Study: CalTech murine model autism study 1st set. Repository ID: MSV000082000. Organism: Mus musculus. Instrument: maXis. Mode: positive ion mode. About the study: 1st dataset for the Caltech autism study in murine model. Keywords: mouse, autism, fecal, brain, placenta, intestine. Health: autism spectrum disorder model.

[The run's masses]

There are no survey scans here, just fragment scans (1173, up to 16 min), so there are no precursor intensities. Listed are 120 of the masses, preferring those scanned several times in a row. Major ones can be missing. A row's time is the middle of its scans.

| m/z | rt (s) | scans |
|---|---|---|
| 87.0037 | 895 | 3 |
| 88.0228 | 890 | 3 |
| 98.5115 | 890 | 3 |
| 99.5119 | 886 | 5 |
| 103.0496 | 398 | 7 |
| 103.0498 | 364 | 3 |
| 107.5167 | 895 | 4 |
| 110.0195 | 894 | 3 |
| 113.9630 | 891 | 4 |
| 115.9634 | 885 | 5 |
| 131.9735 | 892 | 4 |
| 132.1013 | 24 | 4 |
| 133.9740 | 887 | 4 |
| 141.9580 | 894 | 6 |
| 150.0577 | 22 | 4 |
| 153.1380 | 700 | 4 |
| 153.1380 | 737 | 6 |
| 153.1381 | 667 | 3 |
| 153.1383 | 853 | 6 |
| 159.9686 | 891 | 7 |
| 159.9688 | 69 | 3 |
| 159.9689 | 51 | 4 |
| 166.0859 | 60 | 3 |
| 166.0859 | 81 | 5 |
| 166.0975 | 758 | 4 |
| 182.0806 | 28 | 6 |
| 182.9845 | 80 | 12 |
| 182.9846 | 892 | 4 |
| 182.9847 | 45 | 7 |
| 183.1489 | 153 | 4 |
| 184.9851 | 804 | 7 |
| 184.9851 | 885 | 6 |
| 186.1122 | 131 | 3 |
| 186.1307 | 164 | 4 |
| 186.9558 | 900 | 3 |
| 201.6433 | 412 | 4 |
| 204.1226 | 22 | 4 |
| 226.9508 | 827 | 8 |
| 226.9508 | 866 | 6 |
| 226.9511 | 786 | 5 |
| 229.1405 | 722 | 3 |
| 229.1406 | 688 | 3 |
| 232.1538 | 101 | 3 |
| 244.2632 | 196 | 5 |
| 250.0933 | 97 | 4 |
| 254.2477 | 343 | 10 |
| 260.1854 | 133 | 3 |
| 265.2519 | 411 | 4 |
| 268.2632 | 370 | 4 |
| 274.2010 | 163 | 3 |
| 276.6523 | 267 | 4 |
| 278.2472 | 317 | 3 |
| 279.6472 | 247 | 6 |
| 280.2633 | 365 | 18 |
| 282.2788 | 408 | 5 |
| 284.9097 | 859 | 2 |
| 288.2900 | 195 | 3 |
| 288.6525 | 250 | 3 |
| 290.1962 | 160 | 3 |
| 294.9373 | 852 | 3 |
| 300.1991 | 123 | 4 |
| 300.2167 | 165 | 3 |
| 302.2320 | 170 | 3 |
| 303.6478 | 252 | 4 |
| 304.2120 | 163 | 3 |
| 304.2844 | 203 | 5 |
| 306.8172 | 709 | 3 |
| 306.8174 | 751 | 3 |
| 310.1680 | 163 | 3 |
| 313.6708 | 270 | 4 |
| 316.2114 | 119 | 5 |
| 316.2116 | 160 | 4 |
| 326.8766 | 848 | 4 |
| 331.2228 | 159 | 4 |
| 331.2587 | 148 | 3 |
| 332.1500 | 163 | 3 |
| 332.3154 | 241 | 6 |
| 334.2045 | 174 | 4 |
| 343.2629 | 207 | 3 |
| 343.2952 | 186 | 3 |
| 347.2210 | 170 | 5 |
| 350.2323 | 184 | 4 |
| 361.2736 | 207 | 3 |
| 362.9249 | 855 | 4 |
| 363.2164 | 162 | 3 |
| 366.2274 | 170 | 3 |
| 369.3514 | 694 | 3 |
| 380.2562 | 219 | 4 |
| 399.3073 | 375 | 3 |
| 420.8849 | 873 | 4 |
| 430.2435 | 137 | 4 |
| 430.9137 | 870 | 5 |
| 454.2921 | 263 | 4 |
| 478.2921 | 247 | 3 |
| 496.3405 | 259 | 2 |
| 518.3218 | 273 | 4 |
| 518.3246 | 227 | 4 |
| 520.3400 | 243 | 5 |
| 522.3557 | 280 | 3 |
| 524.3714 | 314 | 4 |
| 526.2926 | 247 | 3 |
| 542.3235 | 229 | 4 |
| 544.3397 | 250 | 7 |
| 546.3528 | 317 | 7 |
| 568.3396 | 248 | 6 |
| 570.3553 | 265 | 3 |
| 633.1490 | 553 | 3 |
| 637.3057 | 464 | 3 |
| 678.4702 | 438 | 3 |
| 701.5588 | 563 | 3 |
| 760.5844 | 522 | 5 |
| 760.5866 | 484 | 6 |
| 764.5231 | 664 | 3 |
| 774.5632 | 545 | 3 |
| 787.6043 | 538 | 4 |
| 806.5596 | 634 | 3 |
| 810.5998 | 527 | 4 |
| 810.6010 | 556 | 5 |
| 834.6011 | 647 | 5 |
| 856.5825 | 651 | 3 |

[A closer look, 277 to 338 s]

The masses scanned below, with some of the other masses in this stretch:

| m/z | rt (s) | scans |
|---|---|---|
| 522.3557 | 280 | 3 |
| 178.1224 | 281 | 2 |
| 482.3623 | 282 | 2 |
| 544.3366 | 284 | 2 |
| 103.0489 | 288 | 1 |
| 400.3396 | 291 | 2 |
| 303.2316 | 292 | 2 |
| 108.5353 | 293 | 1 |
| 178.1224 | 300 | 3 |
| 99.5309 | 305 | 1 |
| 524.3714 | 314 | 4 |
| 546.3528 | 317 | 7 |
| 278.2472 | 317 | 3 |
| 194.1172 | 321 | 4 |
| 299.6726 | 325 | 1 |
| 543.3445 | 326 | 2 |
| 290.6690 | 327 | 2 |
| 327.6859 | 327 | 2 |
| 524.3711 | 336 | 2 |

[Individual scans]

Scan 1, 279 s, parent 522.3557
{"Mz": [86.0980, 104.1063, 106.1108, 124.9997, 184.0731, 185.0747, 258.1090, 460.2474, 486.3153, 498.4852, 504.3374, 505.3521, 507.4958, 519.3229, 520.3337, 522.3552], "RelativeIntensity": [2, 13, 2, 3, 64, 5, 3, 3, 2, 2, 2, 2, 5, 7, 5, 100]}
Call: Lipid: LPC 18:1 (C26H52NO7P, [M+H]+).
Fragment ions:
- 522.3552 = C26H53NO7P+ (precursor)
- 258.1090 = C8H21NO6P+
- 184.0731 = C5H15NO4P+
- 124.9997 = C2H6O4P+
- 104.1063 = C5H14NO+

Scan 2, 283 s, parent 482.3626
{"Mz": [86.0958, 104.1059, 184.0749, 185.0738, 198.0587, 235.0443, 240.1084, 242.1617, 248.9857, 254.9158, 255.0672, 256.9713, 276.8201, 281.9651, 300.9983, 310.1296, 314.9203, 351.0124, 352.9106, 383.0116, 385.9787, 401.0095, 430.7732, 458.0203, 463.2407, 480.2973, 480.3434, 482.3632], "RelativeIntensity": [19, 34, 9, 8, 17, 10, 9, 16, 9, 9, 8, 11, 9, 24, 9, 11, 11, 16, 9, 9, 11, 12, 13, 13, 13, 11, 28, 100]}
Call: Small ions: 104.1059 C5H14NO+, 86.0958 C5H12N+. Possible markers: 104.1059 (choline). No confident formula. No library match.

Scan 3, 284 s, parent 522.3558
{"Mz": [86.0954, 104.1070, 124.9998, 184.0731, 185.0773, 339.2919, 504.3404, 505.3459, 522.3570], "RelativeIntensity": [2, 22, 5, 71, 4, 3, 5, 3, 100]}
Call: Lipid: LPC 18:1 (C26H52NO7P, [M+H]+).
Fragment ions:
- 522.3570 = C26H53NO7P+ (precursor)
- 504.3404 = C26H51NO6P+ (loss of H2O)
- 184.0731 = C5H15NO4P+
- 124.9998 = C2H6O4P+
- 104.1070 = C5H14NO+

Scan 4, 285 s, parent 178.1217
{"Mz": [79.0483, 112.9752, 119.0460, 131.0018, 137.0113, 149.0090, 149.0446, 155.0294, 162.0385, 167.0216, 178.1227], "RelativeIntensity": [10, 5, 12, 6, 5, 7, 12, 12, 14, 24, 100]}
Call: Ion formula probably C11H16NO+. This scan alone may not settle the call.

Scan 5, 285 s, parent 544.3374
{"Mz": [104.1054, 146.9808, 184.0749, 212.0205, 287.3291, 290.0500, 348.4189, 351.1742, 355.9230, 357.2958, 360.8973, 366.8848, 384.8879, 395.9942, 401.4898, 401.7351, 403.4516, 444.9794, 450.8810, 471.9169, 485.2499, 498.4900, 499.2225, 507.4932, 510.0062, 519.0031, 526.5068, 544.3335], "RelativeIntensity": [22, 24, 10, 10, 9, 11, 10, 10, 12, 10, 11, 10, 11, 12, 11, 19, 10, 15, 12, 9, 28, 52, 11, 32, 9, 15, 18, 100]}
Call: Appears at about the same time as scan 1, and together they fit one molecule, C26H52NO7P, as [M+H]+ there and [M+Na]+ here. The ion is then C26H52NNaO7P+.

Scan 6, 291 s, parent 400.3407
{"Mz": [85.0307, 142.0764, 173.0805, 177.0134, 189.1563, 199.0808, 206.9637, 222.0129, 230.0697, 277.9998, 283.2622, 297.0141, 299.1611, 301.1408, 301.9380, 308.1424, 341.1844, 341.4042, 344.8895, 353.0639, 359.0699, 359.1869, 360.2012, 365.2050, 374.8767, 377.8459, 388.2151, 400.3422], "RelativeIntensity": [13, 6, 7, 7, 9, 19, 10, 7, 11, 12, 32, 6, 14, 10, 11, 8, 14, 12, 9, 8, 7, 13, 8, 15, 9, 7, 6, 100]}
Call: Ion formula probably C23H46NO4+.

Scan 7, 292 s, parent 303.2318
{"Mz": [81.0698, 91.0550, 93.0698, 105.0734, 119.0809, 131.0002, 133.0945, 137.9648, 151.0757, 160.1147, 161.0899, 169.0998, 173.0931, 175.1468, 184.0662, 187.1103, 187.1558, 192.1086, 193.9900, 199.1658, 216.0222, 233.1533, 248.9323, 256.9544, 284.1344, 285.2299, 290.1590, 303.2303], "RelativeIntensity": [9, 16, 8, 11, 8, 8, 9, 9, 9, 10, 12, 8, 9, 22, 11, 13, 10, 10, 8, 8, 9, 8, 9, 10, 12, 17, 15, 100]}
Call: The ion is C20H31O2+.

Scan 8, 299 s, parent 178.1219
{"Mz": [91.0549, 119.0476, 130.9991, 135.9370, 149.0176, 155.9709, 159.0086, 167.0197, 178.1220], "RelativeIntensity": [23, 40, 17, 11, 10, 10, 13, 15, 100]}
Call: The ion is C11H16NO+.

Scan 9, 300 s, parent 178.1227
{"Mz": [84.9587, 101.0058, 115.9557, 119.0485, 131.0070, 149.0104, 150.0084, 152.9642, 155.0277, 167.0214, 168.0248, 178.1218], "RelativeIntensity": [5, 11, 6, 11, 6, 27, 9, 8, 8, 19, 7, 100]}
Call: Ion formula probably C11H16NO+. This scan alone may not settle the call.

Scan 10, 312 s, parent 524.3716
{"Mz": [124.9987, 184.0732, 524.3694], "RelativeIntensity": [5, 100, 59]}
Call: The ion is C26H55NO7P+. Likely class: Glycerophospholipids.
Fragment ions:
- 524.3694 = C26H55NO7P+ (precursor)
- 184.0732 = C5H15NO4P+
- 124.9987 = C2H6O4P+

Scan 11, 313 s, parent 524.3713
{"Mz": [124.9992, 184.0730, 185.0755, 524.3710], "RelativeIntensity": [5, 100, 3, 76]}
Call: Lipid: LPC 18:0 (C26H54NO7P, [M+H]+).
Fragment ions:
- 524.3710 = C26H55NO7P+ (precursor)
- 184.0730 = C5H15NO4P+
- 124.9992 = C2H6O4P+

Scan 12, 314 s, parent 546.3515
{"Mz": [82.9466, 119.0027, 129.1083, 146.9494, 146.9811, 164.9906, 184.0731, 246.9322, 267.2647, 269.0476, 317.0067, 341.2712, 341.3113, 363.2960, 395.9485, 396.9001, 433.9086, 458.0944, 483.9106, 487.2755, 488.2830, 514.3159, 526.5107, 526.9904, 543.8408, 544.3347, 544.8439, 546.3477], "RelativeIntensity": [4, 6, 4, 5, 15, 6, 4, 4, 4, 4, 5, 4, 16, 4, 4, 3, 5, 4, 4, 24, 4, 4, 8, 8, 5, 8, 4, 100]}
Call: Appears at about the same time as scan 11, and together they fit one molecule, C26H54NO7P, as [M+H]+ there and [M+Na]+ here. A weak lead: LPC 18:0 or its isomer PC O-18:0, C26H54NO7P, [M+Na]+.

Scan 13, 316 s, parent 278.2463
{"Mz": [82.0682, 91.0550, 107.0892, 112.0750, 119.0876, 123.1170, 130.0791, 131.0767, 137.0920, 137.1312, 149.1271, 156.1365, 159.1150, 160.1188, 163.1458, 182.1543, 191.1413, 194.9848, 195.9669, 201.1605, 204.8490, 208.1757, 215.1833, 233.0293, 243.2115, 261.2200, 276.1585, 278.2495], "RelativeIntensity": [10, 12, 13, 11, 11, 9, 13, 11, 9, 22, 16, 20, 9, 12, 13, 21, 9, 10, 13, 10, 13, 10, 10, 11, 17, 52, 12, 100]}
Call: Mass differences fit NH3 to 261.2200. Formula candidates: C18H32NO+, score 0.80. The first would be C18H31NO as [M+H]+. Under C18H32NO+: fragment formulas: 261.2200 C18H29O+, 243.2115 C18H27+, 191.1413 C13H19O+, 182.1543 C11H20NO+, 156.1365 C9H18NO+, 137.1312 C10H17+, 123.1170 C9H15+, 112.0750 C6H10NO+, 91.0550 C7H7+. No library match.

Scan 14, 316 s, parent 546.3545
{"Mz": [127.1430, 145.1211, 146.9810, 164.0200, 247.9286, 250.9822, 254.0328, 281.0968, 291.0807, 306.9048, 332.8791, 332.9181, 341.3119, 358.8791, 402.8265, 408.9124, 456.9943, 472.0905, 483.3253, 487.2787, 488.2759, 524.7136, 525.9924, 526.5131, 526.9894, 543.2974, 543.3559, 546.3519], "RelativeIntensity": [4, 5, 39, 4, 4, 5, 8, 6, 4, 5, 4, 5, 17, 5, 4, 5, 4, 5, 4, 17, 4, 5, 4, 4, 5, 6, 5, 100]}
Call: Comes out with scan 11, and together they fit one molecule, C26H54NO7P, as [M+H]+ there and [M+Na]+ here. The ion is then C26H54NNaO7P+.

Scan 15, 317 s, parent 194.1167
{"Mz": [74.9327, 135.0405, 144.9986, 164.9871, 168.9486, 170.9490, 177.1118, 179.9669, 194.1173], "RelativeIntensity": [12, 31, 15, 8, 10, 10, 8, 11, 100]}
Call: Ion formula probably C11H16NO2+.

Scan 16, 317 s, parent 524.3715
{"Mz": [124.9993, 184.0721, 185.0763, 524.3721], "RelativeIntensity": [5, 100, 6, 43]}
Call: The ion is C26H55NO7P+.
Fragment ions:
- 524.3721 = C26H55NO7P+ (precursor)
- 184.0721 = C5H15NO4P+
- 124.9993 = C2H6O4P+

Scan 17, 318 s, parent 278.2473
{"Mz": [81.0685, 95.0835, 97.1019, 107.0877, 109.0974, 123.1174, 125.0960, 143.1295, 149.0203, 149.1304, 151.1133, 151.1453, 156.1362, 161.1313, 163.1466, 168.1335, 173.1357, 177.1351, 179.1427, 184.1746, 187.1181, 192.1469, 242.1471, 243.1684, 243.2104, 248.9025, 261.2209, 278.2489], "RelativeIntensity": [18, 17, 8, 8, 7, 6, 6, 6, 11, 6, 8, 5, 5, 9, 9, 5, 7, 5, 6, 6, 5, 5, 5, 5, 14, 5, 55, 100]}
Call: The ion is C18H32NO+.
Fragment ions:
- 278.2489 = C18H32NO+ (precursor)
- 261.2209 = C18H29O+ (loss of NH3)
- 243.2104 = C18H27+ (loss of H2O + NH3)
- 179.1427 = C12H19O+ (loss of C6H13N)
- 163.1466 = C12H19+ (loss of C6H13NO)
- 161.1313 = C12H17+ (loss of C6H15NO)
- 125.0960 = C8H13O+ (loss of C10H19N)
- 123.1174 = C9H15+ (loss of C9H17NO)
- 97.1019 = C7H13+ (loss of C11H19NO)
- 81.0685 = C6H9+ (loss of C12H23NO)

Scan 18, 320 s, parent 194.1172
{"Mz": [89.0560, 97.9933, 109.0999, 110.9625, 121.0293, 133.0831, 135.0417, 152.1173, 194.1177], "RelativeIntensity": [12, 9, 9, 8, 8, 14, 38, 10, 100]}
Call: Ion formula probably C11H16NO2+.

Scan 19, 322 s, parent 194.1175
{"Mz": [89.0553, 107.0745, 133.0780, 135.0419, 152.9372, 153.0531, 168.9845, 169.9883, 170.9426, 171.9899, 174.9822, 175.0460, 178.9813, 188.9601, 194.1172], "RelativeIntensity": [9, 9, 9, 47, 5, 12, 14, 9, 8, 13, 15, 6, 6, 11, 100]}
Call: Ion formula probably C11H16NO2+.

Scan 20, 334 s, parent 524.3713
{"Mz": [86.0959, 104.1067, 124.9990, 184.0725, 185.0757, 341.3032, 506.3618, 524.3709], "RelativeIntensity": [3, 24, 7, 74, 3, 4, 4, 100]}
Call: Fragments are those of a lysophosphatidylcholine. Mass fits LPC 18:0, C26H54NO7P, as [M+H]+. Branching and the place of the chain on the backbone are not determined.
Fragment ions:
- 524.3709 = C26H55NO7P+ (precursor)
- 506.3618 = C26H53NO6P+ (loss of H2O)
- 341.3032 = C21H41O3+ (loss of C5H14NO4P)
- 184.0725 = C5H15NO4P+
- 124.9990 = C2H6O4P+
- 104.1067 = C5H14NO+

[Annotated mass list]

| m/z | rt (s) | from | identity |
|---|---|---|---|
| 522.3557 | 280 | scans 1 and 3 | LPC 18:1, C26H52NO7P [M+H]+ |
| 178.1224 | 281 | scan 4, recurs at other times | tentatively C11H16NO+ (perhaps background, or a peak's tail) |
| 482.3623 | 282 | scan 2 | no label |
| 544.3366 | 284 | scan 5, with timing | probably [M+Na]+ of the molecule that gives 522.3557 (LPC 18:1) |
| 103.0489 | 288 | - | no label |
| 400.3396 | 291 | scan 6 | tentatively C23H46NO4+ |
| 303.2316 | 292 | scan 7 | probably C20H31O2+ |
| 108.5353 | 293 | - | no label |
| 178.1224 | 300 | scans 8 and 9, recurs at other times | probably C11H16NO+ (perhaps background, or a peak's tail) |
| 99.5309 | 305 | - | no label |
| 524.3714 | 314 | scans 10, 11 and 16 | LPC 18:0, C26H54NO7P [M+H]+ |
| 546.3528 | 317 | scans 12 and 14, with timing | probably [M+Na]+ of the molecule that gives 524.3714 (LPC 18:0) |
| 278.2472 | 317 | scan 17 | C18H32NO+ |
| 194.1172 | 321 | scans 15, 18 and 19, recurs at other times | tentatively C11H16NO2+ (perhaps background, or a peak's tail) |
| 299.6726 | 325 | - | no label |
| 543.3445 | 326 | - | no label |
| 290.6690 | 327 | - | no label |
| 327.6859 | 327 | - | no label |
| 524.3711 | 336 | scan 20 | LPC 18:0, C26H54NO7P [M+H]+ |

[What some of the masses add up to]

- At 280 s, 2 masses probably come from one molecule, LPC 18:1 (C26H52NO7P): 522.3557 [M+H]+ and 544.3366 [M+Na]+.
- At 314 s, 2 masses probably come from one molecule, LPC 18:0 (C26H54NO7P): 524.3714 [M+H]+ and 546.3528 [M+Na]+.